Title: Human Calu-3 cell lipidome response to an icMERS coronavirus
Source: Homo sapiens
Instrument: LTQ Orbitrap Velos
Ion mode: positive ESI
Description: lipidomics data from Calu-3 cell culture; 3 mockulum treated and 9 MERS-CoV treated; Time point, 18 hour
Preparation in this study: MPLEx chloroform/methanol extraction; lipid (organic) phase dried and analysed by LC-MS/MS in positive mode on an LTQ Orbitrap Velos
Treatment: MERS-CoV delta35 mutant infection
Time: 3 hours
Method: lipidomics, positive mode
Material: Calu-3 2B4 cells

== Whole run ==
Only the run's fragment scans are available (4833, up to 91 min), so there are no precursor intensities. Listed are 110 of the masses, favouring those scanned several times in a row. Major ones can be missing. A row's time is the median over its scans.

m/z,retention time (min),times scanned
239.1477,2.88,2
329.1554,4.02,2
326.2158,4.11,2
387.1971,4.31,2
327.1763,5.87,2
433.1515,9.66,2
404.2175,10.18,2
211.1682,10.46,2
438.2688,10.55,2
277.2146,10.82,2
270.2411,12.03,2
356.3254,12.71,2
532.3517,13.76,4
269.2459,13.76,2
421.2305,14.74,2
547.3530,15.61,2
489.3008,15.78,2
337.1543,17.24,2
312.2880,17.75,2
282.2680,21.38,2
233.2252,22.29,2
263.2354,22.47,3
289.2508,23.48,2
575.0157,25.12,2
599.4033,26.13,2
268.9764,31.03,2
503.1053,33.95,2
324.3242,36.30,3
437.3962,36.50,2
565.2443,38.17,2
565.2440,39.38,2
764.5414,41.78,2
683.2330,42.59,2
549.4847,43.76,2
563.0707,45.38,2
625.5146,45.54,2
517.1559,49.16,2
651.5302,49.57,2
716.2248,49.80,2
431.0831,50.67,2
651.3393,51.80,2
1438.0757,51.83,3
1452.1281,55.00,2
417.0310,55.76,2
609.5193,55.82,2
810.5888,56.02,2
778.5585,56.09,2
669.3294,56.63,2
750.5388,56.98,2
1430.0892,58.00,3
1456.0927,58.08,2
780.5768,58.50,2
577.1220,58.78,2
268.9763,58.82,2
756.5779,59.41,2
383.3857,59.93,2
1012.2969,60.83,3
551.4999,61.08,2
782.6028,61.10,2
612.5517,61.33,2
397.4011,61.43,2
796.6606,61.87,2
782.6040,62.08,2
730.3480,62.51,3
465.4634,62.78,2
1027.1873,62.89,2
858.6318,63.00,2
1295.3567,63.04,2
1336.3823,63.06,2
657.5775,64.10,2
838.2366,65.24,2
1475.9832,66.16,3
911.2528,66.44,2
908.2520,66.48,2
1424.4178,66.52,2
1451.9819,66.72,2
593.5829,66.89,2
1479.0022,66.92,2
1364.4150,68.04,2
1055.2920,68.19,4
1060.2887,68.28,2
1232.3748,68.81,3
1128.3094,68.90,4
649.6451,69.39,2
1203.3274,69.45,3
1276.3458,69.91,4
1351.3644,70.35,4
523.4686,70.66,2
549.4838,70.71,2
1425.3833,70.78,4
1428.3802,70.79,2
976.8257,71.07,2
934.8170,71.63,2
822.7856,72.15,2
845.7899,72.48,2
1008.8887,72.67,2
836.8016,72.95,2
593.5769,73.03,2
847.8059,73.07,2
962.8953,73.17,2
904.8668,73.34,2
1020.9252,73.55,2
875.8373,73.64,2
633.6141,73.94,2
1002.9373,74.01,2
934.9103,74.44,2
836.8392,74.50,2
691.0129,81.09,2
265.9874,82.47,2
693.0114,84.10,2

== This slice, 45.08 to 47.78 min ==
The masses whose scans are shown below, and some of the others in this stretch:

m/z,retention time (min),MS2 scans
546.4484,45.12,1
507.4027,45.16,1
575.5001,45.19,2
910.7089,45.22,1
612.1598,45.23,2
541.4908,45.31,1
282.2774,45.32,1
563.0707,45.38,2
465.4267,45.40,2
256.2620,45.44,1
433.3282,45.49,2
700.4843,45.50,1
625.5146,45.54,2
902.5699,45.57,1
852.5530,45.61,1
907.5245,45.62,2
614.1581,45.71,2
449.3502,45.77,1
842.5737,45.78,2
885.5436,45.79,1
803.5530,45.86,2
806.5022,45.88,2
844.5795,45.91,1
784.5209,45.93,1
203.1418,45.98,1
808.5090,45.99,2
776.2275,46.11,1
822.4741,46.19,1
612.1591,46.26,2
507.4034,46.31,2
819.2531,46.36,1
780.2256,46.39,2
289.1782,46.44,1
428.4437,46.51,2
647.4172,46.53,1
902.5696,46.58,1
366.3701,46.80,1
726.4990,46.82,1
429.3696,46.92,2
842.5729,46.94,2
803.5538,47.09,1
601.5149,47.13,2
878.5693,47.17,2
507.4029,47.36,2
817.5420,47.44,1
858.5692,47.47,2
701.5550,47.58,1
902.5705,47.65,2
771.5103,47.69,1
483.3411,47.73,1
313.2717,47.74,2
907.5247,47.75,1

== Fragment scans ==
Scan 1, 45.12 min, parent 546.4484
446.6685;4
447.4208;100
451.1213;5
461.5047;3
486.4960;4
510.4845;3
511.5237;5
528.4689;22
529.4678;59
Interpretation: Best ion formula, uncertain: C34H60NO4+.

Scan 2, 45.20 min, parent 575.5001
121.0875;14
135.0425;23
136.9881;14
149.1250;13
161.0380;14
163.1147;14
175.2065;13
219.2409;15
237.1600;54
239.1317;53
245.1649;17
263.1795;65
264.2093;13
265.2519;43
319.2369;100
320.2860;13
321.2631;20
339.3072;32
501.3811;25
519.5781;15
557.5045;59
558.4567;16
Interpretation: Best ion formula, uncertain: C37H67O4+. This scan alone may not settle the call.

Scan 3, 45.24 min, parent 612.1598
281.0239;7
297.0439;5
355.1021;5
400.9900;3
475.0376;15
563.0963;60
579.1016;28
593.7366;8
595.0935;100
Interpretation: Reads as siloxane background ion. This scan alone may not settle the call.

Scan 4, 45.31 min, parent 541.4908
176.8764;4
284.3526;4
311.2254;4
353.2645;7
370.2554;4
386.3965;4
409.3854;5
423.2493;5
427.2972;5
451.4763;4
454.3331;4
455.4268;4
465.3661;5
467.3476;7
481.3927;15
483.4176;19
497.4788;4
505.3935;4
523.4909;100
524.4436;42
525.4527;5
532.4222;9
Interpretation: Best ion formula, uncertain: C32H65N2O4+. This scan alone may not settle the call. Much of the strong signal is not assigned to this ion.

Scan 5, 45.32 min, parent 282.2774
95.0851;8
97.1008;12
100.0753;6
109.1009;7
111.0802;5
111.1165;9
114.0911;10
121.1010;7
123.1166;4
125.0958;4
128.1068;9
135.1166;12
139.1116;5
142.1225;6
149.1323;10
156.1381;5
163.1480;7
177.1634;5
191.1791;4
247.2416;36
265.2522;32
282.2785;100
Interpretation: A weak lead: FA 18:1 amide, C18H35NO, [M+H]+.
Peak formulas, by exact mass:
- 282.2785 precursor
- 265.2522 C18H33O+ (NH3 lost)
- 247.2416 C18H31+ (H2O + NH3 lost)
- 156.1381 C9H18NO+
- 149.1323 C11H17+
- 142.1225 C8H16NO+
- 139.1116 C9H15O+
- 135.1166 C10H15+
- 128.1068 C7H14NO+
- 125.0958 C8H13O+
- 123.1166 C9H15+
- 121.1010 C9H13+
- 114.0911 C6H12NO+
- 111.1165 C8H15+
- 111.0802 C7H11O+
- 109.1009 C8H13+
- 100.0753 C5H10NO+
- 97.1008 C7H13+
- 95.0851 C7H11+

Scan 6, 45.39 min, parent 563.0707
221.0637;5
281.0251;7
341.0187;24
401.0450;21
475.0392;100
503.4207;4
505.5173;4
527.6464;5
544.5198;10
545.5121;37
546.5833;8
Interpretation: Reads as siloxane background ion. This scan alone may not settle the call.

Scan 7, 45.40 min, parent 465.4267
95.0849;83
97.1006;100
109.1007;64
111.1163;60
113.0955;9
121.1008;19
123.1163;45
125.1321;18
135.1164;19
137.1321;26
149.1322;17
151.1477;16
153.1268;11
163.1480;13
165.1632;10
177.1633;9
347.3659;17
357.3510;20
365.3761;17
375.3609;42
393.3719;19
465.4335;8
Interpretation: Best ion formula, uncertain: C30H57O3+.
Peak formulas, by exact mass:
- 465.4335 precursor
- 393.3719 C26H49O2+ (C4H8O lost)
- 375.3609 C26H47O+ (C4H10O2 lost)
- 365.3761 C25H49O+
- 347.3659 C25H47+
- 177.1633 C13H21+
- 165.1632 C12H21+
- 163.1480 C12H19+
- 153.1268 C10H17O+
- 151.1477 C11H19+
- 149.1322 C11H17+
- 137.1321 C10H17+
- 135.1164 C10H15+
- 125.1321 C9H17+
- 123.1163 C9H15+
- 121.1008 C9H13+
- 113.0955 C7H13O+
- 111.1163 C8H15+
- 109.1007 C8H13+
- 97.1006 C7H13+
- 95.0849 C7H11+

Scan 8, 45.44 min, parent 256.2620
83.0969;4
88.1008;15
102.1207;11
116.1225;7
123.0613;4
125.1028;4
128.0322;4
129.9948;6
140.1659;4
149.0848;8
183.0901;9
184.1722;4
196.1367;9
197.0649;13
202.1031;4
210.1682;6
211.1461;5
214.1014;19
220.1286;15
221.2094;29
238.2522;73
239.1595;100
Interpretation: Best ion formula, uncertain: C16H34NO+. Much of the strong signal is not assigned to this ion.

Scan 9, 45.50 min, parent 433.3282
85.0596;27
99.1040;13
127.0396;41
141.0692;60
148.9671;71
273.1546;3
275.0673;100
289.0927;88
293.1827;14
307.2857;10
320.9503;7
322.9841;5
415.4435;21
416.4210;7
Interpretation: Best ion formula, uncertain: C27H45O4+. This scan alone may not settle the call. Much of the strong signal is not assigned to this ion.

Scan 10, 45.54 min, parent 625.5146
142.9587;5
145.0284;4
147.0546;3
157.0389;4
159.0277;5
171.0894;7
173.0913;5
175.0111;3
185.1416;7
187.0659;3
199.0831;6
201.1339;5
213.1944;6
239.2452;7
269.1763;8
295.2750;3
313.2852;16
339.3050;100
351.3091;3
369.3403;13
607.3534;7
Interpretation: Likely formula C41H70O5 ([M+H-H2O]+, ion C41H69O4+). Likely class: Glycerolipids. This scan alone may not settle the call.
Peak formulas, by exact mass:
- 339.3050 C25H39+
- 145.0284 C9H5O2+

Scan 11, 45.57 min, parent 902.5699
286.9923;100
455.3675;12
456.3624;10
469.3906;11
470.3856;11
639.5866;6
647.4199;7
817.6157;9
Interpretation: Composition C47H85NO13P+; not identified further. Another ion of the same compound would help confirm this.

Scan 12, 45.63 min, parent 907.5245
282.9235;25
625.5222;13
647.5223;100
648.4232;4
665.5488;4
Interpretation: Likely formula C47H81O13P ([M+Na]+, ion C47H81NaO13P+). This scan alone may not settle the call.

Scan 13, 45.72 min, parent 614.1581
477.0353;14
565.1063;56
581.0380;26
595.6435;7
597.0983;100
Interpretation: Reads as siloxane background ion. This scan alone may not settle the call.

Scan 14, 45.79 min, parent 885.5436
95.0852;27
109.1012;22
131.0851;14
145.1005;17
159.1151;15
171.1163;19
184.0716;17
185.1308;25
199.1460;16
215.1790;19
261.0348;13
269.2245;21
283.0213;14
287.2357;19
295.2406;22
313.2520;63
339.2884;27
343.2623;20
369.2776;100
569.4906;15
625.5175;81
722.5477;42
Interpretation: Likely formula C47H81O13P ([M+H]+, ion C47H82O13P+).
Peak formulas, by exact mass:
- 722.5477 C46H74O6+•
- 569.4906 C38H65O3+
- 369.2776 C25H37O2+
- 343.2623 C23H35O2+
- 339.2884 C21H39O3+
- 313.2520 C22H33O+
- 295.2406 C22H31+
- 287.2357 C20H31O+
- 283.0213 C8H12O9P+
- 215.1790 C16H23+
- 171.1163 C13H15+
- 145.1005 C11H13+
- 131.0851 C10H11+
- 109.1012 C8H13+
- 95.0852 C7H11+

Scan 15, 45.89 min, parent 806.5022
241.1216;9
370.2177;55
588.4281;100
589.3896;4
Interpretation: Likely formula C48H69N3O6 ([M+Na]+, ion C48H69N3NaO6+). This scan alone may not settle the call.
Peak formulas, by exact mass:
- 370.2177 C17H33NNaO6+
- 241.1216 C16H17O2+

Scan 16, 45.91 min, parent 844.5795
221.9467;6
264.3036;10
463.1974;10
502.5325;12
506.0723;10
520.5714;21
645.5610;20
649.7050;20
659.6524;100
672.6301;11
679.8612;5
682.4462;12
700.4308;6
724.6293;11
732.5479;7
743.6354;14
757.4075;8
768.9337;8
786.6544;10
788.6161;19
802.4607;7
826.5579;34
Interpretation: Best ion formula, uncertain: C49H83NO8P+.

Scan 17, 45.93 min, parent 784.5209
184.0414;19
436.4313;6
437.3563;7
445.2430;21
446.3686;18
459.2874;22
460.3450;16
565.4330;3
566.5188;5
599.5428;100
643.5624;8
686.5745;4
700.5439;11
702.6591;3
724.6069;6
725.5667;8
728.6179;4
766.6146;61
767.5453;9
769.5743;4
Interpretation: Comes out with scan 15, and the two masses fit one molecule, C48H69N3O6, as [M+Na]+ there and [M+H]+ here. The ion is then C48H70N3O6+.

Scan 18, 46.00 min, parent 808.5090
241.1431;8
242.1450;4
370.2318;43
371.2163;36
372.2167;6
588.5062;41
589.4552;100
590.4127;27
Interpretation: Best ion formula, uncertain: C48H69N3NaO6+. What was isolated is the M+2 isotope of that ion.

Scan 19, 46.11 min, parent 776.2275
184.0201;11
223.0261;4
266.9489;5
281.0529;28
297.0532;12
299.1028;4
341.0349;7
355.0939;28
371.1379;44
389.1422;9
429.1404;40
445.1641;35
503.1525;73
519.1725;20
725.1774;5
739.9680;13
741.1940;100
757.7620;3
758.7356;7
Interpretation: Reads as siloxane background ion. This scan alone may not settle the call.

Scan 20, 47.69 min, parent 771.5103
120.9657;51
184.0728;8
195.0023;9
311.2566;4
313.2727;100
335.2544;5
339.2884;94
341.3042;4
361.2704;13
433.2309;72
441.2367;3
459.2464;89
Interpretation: Best ion formula, uncertain: C40H77NaO10P+.
Peak formulas, by exact mass:
- 459.2464 C21H41NaO7P+
- 433.2309 C19H39NaO7P+
- 361.2704 C21H38NaO3+
- 341.3042 C21H41O3+
- 339.2884 C21H39O3+
- 335.2544 C19H36NaO3+
- 313.2727 C19H37O3+
- 311.2566 C19H35O3+
- 195.0023 C3H9NaO6P+

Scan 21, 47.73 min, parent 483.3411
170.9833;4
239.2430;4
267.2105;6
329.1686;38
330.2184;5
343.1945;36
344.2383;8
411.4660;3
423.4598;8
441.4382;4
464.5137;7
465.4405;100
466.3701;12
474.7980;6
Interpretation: Composition C29H48NaO4+; not identified further. This scan alone may not settle the call.

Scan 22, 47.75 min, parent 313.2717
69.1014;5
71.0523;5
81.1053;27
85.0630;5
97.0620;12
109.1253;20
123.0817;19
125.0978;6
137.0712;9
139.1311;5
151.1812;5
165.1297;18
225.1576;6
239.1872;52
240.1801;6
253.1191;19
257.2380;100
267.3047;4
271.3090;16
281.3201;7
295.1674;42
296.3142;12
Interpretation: Composition C19H37O3+; not identified further. This scan alone may not settle the call. Much of the strong signal is not assigned to this ion.

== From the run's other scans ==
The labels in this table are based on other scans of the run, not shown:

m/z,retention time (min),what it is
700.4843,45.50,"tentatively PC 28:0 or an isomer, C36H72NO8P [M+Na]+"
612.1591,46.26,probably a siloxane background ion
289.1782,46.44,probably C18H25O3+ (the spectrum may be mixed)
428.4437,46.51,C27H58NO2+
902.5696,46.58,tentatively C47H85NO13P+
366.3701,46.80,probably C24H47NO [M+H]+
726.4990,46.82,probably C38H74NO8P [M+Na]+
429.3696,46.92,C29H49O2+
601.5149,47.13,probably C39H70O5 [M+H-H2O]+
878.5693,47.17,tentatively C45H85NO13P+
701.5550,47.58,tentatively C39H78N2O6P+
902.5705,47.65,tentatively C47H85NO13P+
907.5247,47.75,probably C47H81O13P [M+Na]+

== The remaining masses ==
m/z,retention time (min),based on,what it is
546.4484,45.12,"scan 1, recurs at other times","tentatively C34H60NO4+ (perhaps background, or a peak's tail)"
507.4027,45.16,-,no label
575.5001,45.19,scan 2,tentatively C37H67O4+
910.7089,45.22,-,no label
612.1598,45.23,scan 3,probably a siloxane background ion
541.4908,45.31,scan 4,tentatively C32H65N2O4+ (the spectrum may be mixed)
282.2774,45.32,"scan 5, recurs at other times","tentatively FA 18:1 amide, C18H35NO [M+H]+, usually a lab contaminant (perhaps background, or a peak's tail)"
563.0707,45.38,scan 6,probably a siloxane background ion
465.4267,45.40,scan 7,tentatively C30H57O3+
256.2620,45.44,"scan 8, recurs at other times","tentatively C16H34NO+ (the spectrum may be mixed) (perhaps background, or a peak's tail)"
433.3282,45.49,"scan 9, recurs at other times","tentatively C27H45O4+ (the spectrum may be mixed) (perhaps background, or a peak's tail)"
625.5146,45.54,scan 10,probably C41H70O5 [M+H-H2O]+
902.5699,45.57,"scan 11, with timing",probably [M+NH4]+ of the molecule that gives 907.5245 (C47H81O13P)
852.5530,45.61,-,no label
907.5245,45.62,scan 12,probably C47H81O13P [M+Na]+
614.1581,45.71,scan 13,probably a siloxane background ion
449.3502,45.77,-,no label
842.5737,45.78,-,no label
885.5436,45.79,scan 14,probably C47H81O13P [M+H]+
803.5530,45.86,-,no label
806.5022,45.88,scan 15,probably C48H69N3O6 [M+Na]+
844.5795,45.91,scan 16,tentatively C49H83NO8P+
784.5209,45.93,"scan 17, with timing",probably [M+H]+ of the molecule that gives 806.5022 (C48H69N3O6)
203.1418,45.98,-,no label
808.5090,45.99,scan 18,perhaps an isotope peak of C48H69N3NaO6+
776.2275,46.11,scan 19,probably a siloxane background ion
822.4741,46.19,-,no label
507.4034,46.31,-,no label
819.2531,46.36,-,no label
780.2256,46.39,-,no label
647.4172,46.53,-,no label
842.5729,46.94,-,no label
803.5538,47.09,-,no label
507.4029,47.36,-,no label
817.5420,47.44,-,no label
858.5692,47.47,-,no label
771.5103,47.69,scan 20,tentatively C40H77NaO10P+
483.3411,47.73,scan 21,probably C29H48NaO4+
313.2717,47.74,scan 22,probably C19H37O3+ (the spectrum may be mixed)

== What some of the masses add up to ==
- At 45.62 min, 2 masses probably come from one molecule, C47H81O13P: 907.5245 [M+Na]+ and 902.5699 [M+NH4]+.
- At 45.88 min, 2 masses probably come from one molecule, C48H69N3O6: 806.5022 [M+Na]+ and 784.5209 [M+H]+.